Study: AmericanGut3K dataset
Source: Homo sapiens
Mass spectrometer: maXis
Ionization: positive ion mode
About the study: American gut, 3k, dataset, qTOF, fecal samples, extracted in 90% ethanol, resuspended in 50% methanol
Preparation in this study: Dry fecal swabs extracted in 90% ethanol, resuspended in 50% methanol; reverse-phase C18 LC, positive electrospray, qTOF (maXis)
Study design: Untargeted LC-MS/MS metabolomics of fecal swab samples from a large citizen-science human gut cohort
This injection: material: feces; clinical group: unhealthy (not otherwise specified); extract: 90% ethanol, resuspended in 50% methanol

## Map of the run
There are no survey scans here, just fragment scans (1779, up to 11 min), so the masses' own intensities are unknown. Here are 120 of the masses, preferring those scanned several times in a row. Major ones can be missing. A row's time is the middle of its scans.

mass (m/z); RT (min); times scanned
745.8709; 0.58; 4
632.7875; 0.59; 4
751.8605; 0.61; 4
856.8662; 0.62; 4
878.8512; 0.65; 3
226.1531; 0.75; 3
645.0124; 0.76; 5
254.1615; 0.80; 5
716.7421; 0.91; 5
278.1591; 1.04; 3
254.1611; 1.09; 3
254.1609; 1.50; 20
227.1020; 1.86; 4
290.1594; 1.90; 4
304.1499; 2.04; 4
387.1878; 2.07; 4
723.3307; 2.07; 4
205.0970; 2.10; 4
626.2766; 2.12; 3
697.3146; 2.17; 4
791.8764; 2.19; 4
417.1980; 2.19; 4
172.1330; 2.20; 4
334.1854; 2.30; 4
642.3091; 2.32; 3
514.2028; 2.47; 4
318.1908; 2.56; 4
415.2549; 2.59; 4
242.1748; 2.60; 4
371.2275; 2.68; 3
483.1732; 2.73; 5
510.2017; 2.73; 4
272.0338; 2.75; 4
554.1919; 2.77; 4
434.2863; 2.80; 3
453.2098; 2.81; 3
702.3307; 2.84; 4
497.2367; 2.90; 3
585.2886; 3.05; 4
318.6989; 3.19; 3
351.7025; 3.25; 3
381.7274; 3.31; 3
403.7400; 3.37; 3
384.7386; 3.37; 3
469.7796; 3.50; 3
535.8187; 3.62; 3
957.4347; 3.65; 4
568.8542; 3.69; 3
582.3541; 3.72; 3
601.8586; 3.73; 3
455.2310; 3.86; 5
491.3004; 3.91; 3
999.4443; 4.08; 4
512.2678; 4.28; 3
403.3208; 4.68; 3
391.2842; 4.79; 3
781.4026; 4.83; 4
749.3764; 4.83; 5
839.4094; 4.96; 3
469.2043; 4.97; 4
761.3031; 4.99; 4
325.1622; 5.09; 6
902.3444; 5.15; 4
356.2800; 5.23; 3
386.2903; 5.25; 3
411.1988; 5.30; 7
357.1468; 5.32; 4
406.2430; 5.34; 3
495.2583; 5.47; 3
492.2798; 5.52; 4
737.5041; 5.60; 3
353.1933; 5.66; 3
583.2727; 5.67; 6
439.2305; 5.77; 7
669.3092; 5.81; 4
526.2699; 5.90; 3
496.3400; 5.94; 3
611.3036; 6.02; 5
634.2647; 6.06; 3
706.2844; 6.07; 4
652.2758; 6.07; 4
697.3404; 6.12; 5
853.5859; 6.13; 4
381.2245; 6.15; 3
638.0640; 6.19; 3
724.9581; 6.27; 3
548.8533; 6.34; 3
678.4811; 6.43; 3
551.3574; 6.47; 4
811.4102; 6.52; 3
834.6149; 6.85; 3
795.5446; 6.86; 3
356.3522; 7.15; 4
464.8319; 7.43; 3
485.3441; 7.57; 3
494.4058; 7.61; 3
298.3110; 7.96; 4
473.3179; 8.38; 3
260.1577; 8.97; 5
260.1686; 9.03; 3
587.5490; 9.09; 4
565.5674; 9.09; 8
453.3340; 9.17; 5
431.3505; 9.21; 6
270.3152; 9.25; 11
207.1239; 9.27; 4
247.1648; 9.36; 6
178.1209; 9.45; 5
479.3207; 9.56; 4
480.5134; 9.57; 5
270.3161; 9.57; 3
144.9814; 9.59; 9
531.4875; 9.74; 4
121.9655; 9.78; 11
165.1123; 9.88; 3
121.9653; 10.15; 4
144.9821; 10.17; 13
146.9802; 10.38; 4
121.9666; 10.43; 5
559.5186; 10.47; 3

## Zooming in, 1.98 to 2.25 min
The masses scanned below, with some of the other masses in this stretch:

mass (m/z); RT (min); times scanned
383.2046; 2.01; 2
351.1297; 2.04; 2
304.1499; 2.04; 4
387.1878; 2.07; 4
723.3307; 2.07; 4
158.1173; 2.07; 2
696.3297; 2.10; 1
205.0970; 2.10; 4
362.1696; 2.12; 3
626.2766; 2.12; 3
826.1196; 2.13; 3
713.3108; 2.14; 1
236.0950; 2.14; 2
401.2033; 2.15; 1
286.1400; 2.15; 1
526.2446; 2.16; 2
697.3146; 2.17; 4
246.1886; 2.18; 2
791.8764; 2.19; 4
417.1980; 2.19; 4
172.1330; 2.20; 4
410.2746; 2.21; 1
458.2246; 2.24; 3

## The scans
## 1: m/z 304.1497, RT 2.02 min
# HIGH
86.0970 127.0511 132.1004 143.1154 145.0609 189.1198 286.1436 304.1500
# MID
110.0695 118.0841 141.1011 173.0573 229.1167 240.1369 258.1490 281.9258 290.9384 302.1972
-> Ion formula probably C12H22N3O6+.

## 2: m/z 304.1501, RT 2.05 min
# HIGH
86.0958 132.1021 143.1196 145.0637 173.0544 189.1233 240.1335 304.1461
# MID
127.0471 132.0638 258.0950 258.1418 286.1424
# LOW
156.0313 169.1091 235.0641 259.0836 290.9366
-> Losses from the precursor: CH2O2 + H2O to 240.1335. By mass alone: 173.0544 C6H9N2O4+, 132.1021 C6H14NO2+, 86.0958 C5H12N+. No formula scored well. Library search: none.

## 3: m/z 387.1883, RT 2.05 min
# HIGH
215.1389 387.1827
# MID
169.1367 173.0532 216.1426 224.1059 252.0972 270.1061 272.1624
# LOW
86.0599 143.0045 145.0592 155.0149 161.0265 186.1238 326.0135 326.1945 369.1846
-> Ion C16H27N4O7+, likely [M+H]+ of C16H26N4O7; structure open. Estimated probability 0.91. Likely class: Polypeptides. A better scan would help confirm this.
Annotated peaks: 387.1827 C16H27N4O7+ precursor; 270.1061 C11H16N3O5+ (C5H11NO2 lost); 252.0972 C11H14N3O4+ (C5H13NO3 lost); 224.1059 C15H14NO+; 215.1389 C10H19N2O3+ (C6H8N2O4 lost); 186.1238 C8H16N3O2+; 86.0599 C4H8NO+
Chance of each structure for C16H26N4O7 [M+H]+: CC(C)C(NC(=O)C1CCCN1C(=O)CNC(=O)C(N)CC(=O)O)C(=O)O (in silico) (0.15); something else (0.85)

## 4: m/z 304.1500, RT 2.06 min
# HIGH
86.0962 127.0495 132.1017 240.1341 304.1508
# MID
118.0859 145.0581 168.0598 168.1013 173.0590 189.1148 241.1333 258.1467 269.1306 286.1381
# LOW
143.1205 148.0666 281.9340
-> Ion C12H22N3O6+, likely [M+H]+ of C12H21N3O6; structure open. Estimated probability 0.71.
Annotated peaks: 304.1508 C12H22N3O6+ precursor; 286.1381 C12H20N3O5+ (H2O lost); 240.1341 C11H18N3O3+ (CH2O2 + H2O lost); 173.0590 C11H9O2+; 168.1013 C9H14NO2+ (C3H8N2O4 lost); 132.1017 C6H14NO2+ (C6H8N2O4 lost); 127.0495 C5H7N2O2+ (C7H15NO4 lost); 118.0859 C5H12NO2+ (C7H10N2O4 lost); 86.0962 C5H12N+
Chance of each structure for C12H21N3O6 [M+H]+: Gly-Asp-Ile, CCC(C)C(NC(=O)C(CC(=O)O)NC(=O)CN)C(=O)O (0.15); Gly-Asp-Leu, CC(C)CC(NC(=O)C(CC(=O)O)NC(=O)CN)C(=O)O (0.13); Asp-Gly-Ile, CCC(C)C(NC(=O)CNC(=O)C(N)CC(=O)O)C(=O)O (0.11); Asp-Gly-Leu, CC(C)CC(NC(=O)CNC(=O)C(N)CC(=O)O)C(=O)O (0.09); something else (0.52)

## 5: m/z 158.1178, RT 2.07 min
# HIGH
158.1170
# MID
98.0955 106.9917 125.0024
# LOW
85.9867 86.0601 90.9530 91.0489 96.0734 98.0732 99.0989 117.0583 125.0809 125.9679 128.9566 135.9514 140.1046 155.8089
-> Ion formula probably C8H16NO2+.

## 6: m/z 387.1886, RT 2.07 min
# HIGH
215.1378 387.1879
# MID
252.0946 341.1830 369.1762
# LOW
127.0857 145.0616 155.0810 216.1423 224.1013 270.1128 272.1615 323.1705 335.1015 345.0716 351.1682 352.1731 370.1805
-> Ion C16H27N4O7+, likely [M+H]+ of C16H26N4O7; structure open. Estimated probability 0.89.
Annotated peaks: 387.1879 C16H27N4O7+ precursor; 369.1762 C16H25N4O6+ (H2O lost); 341.1830 C15H25N4O5+ (CH2O2 lost); 323.1705 C15H23N4O4+ (CH2O2 + H2O lost); 224.1013 C10H14N3O3+ (C6H13NO4 lost); 215.1378 C10H19N2O3+ (C6H8N2O4 lost); 155.0810 C7H11N2O2+; 127.0857 C6H11N2O+
Chance of each structure for C16H26N4O7 [M+H]+: CC(C)C(NC(=O)C1CCCN1C(=O)CNC(=O)C(N)CC(=O)O)C(=O)O (in silico) (0.17); something else (0.83)

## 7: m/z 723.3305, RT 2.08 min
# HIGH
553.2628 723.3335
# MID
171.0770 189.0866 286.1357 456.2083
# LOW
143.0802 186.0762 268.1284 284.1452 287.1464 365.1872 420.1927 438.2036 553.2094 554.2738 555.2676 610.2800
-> Ion formula probably C31H47N8O12+. Estimated probability 0.61.
Annotated peaks: 723.3335 C31H47N8O12+ precursor; 553.2094 C24H33N4O11+ (C7H14N4O lost); 286.1357 C7H20N5O7+; 171.0770 C7H11N2O3+; 143.0802 C6H11N2O2+
Chance of each structure for C31H46N8O12 [M+H]+: O=C(O)CNC(=O)C1CC(O)CN1C(=O)C1CCCN1C(=O)CNC(=O)C1CC(O)CN1C(=O)C1CCCN1C(=O)CNC(=O)C1CC(O)CN1 (in silico) (0.11); something else (0.89)

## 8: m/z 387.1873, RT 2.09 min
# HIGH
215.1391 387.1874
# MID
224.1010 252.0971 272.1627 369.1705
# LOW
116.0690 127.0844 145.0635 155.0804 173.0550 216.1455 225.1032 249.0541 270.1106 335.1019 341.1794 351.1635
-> Ion C16H27N4O7+, likely [M+H]+ of C16H26N4O7; structure open. Estimated probability 0.89.
Annotated peaks: 387.1874 C16H27N4O7+ precursor; 351.1635 C16H23N4O5+ (2 H2O lost); 341.1794 C15H25N4O5+ (CH2O2 lost); 252.0971 C11H14N3O4+ (C5H13NO3 lost); 224.1010 C10H14N3O3+ (C6H13NO4 lost); 215.1391 C10H19N2O3+ (C6H8N2O4 lost); 173.0550 C6H9N2O4+; 155.0804 C7H11N2O2+; 145.0635 C10H9O+
Chance of each structure for C16H26N4O7 [M+H]+: CC(C)C(NC(=O)C1CCCN1C(=O)CNC(=O)C(N)CC(=O)O)C(=O)O (in silico) (0.17); something else (0.83)

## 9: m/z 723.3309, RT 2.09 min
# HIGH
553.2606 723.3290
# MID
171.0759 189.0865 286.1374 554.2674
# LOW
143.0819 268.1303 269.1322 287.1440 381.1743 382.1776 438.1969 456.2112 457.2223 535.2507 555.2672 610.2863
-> Ion formula probably C31H47N8O12+. Estimated probability 0.61.
Annotated peaks: 723.3290 C31H47N8O12+ precursor; 456.2112 C24H30N3O6+; 268.1303 C13H14N7+; 189.0865 C7H13N2O4+; 171.0759 C7H11N2O3+; 143.0819 C6H11N2O2+
Chance of each structure for C31H46N8O12 [M+H]+: O=C(O)CNC(=O)C1CC(O)CN1C(=O)C1CCCN1C(=O)CNC(=O)C1CC(O)CN1C(=O)C1CCCN1C(=O)CNC(=O)C1CC(O)CN1 (in silico) (0.11); something else (0.89)

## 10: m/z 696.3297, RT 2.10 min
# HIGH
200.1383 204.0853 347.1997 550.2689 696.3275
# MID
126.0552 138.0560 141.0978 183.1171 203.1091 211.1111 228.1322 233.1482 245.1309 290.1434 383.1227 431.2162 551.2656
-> Ion formula probably C27H54NO19+. This ion alone may not settle the call. Estimated probability 0.54.
Annotated peaks: 696.3275 C27H54NO19+ precursor; 551.2656 C25H43O13+; 550.2689 C21H44NO15+ (C6H10O4 lost); 347.1997 C24H27O2+; 245.1309 C19H17+; 211.1111 C15H15O+; 204.0853 C8H14NO5+; 183.1171 C14H15+

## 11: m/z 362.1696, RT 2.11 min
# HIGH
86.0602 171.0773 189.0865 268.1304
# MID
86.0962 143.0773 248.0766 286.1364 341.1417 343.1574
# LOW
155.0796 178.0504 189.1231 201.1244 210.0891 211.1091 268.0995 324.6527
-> By mass alone: 86.0962 C5H12N+, 86.0602 C4H8NO+. No formula scored well. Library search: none.

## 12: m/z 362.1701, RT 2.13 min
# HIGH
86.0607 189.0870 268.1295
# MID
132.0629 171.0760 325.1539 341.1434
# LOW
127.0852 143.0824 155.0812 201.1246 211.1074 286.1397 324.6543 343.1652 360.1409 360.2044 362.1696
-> Ranked ion formulas (unconfirmed): C18H24N3O5+, score 0.59. If right, neutral C18H23N3O5, [M+H]+. Assuming C18H24N3O5+: fragment formulas: 286.1397 C12H20N3O5+, 268.1295 C12H18N3O4+, 211.1074 C10H15N2O3+, 189.0870 C7H13N2O4+, 171.0760 C7H11N2O3+, 155.0812 C7H11N2O2+, 86.0607 C4H8NO+. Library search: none.

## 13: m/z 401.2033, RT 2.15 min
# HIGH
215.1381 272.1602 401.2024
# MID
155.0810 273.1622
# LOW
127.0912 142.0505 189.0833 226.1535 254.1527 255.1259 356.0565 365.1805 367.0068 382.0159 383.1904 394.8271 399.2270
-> Losses from the precursor: C5H7NO3 to 272.1602. Ranked ion formulas (unconfirmed): C17H29N4O7+, score 0.16. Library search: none.

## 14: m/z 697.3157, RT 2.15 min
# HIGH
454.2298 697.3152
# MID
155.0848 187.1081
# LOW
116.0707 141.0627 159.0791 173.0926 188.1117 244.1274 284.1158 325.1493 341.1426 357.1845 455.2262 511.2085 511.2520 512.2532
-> By mass alone: 155.0848 C12H11+, 116.0707 C5H10NO2+. No formula scored well. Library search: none.

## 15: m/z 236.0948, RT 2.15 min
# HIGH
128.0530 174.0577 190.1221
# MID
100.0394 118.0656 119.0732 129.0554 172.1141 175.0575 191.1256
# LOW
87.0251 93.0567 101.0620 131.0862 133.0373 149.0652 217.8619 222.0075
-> By mass alone: 118.0656 C8H8N+, 100.0394 C4H6NO2+. No formula scored well. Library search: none.

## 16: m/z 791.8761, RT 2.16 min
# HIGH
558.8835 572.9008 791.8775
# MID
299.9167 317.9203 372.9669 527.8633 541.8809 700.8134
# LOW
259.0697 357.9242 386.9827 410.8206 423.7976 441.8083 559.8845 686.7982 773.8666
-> Losses from the precursor: H2O to 773.8666, C3H9NO2 to 700.8134. No formula scored well. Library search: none.

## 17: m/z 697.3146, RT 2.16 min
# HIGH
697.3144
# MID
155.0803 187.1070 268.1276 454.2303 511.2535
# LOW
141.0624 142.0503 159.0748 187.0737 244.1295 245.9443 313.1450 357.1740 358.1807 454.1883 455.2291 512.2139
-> Ion C29H45N8O12+, likely [M+H]+ of C29H44N8O12; structure open. Estimated probability 0.76.
Annotated peaks: 697.3144 C29H45N8O12+ precursor; 268.1276 C12H18N3O4+; 187.1070 C8H15N2O3+; 155.0803 C7H11N2O2+; 142.0503 C6H8NO3+

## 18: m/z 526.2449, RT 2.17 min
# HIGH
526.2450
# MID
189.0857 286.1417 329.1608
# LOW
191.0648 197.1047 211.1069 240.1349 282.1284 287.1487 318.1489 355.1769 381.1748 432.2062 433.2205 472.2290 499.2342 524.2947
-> Losses from the precursor: HCN to 499.2342. No formula scored well. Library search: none.

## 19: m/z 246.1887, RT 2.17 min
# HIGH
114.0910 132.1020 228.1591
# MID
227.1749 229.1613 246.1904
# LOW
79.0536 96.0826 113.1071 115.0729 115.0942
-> No formula scored well. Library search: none.

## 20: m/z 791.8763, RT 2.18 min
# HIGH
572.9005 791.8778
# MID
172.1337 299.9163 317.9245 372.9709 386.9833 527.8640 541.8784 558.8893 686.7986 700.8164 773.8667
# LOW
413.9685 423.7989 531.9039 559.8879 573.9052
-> Losses from the precursor: H2O to 773.8667. By mass alone: 172.1337 C9H18NO2+. No formula scored well. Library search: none.

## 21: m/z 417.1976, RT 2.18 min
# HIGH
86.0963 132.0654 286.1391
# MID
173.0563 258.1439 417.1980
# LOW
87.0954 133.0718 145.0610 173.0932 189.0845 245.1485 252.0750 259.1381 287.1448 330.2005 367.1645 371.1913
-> Ion C17H29N4O8+, likely [M+H]+ of C17H28N4O8; structure open. Estimated probability 0.97.
Annotated peaks: 417.1980 C17H29N4O8+ precursor; 286.1391 C12H20N3O5+ (C5H9NO3 lost); 258.1439 C11H20N3O4+ (C6H9NO4 lost); 245.1485 C11H21N2O4+ (C6H8N2O4 lost); 173.0563 C6H9N2O4+; 145.0610 C5H9N2O3+; 132.0654 C5H10NO3+; 86.0963 C5H12N+
Chance of each structure for C17H28N4O8 [M+H]+: CCC(C)C(NC(=O)C(CC(=O)O)NC(=O)CN)C(=O)N1CC(O)CC1C(=O)O (in silico) (0.07); CC(C)CC(NC(=O)CNC(=O)C(N)CC(=O)O)C(=O)N1CC(O)CC1C(=O)O (in silico) (0.07); CCC(C)C(NC(=O)CNC(=O)C(N)CC(=O)O)C(=O)N1CC(O)CC1C(=O)O (in silico) (0.04); something else (0.82)

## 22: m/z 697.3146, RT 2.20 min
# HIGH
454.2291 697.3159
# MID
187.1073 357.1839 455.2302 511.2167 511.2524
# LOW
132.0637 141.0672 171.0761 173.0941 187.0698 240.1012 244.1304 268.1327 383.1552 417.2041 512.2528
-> Ion C29H45N8O12+, likely [M+H]+ of C29H44N8O12; structure open. A better scan would help confirm this. Estimated probability 0.75.
Annotated peaks: 697.3159 C29H45N8O12+ precursor; 512.2528 C19H38N5O11+ (C10H7N3O lost); 268.1327 C17H18NO2+; 244.1304 C11H14N7+; 240.1012 C15H14NO2+; 187.1073 C8H15N2O3+; 187.0698 C7H11N2O4+; 173.0941 C10H11N3+•; 171.0761 C7H11N2O3+

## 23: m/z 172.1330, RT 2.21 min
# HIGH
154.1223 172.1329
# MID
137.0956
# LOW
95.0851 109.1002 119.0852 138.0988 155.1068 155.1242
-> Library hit: gabapentin; C9H17NO2; [M+H]+; NCC1(CC(=O)O)CCCCC1.
Annotated peaks: 172.1329 C9H18NO2+ precursor; 155.1068 C9H15O2+ (NH3 lost); 154.1223 C9H16NO+ (H2O lost); 137.0956 C9H13O+ (H2O + NH3 lost); 119.0852 C9H11+ (2 H2O + NH3 lost); 109.1002 C8H13+ (CH5NO2 lost); 95.0851 C7H11+ (C2H7NO2 lost)

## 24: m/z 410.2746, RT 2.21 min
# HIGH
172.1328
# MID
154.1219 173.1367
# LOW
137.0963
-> Ranked ion formulas (unconfirmed): C19H40NO8+, score 0.55. Assuming C19H40NO8+: fragments: 172.1328 C9H18NO2+, 154.1219 C9H16NO+, 137.0963 C9H13O+. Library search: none.

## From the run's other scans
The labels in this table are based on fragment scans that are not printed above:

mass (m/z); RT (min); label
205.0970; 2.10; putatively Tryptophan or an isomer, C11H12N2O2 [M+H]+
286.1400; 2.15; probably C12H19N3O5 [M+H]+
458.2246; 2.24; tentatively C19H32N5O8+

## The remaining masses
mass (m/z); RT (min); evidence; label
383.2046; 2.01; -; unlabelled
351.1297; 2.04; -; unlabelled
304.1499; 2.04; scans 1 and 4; probably C12H21N3O6 [M+H]+
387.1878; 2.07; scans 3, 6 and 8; probably C16H26N4O7 [M+H]+
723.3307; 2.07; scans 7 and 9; tentatively C31H47N8O12+
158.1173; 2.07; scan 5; tentatively C8H16NO2+
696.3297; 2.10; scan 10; tentatively C27H54NO19+
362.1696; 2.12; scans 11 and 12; unlabelled
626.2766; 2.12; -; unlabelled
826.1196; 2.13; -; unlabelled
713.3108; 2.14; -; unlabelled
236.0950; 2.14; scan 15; unlabelled
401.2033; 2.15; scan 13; unlabelled
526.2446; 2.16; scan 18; unlabelled
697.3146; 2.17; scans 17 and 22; probably C29H44N8O12 [M+H]+
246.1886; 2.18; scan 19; unlabelled
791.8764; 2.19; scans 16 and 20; unlabelled
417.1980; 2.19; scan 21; probably C17H28N4O8 [M+H]+
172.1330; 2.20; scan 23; putatively gabapentin, C9H17NO2 [M+H]+
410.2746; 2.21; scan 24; unlabelled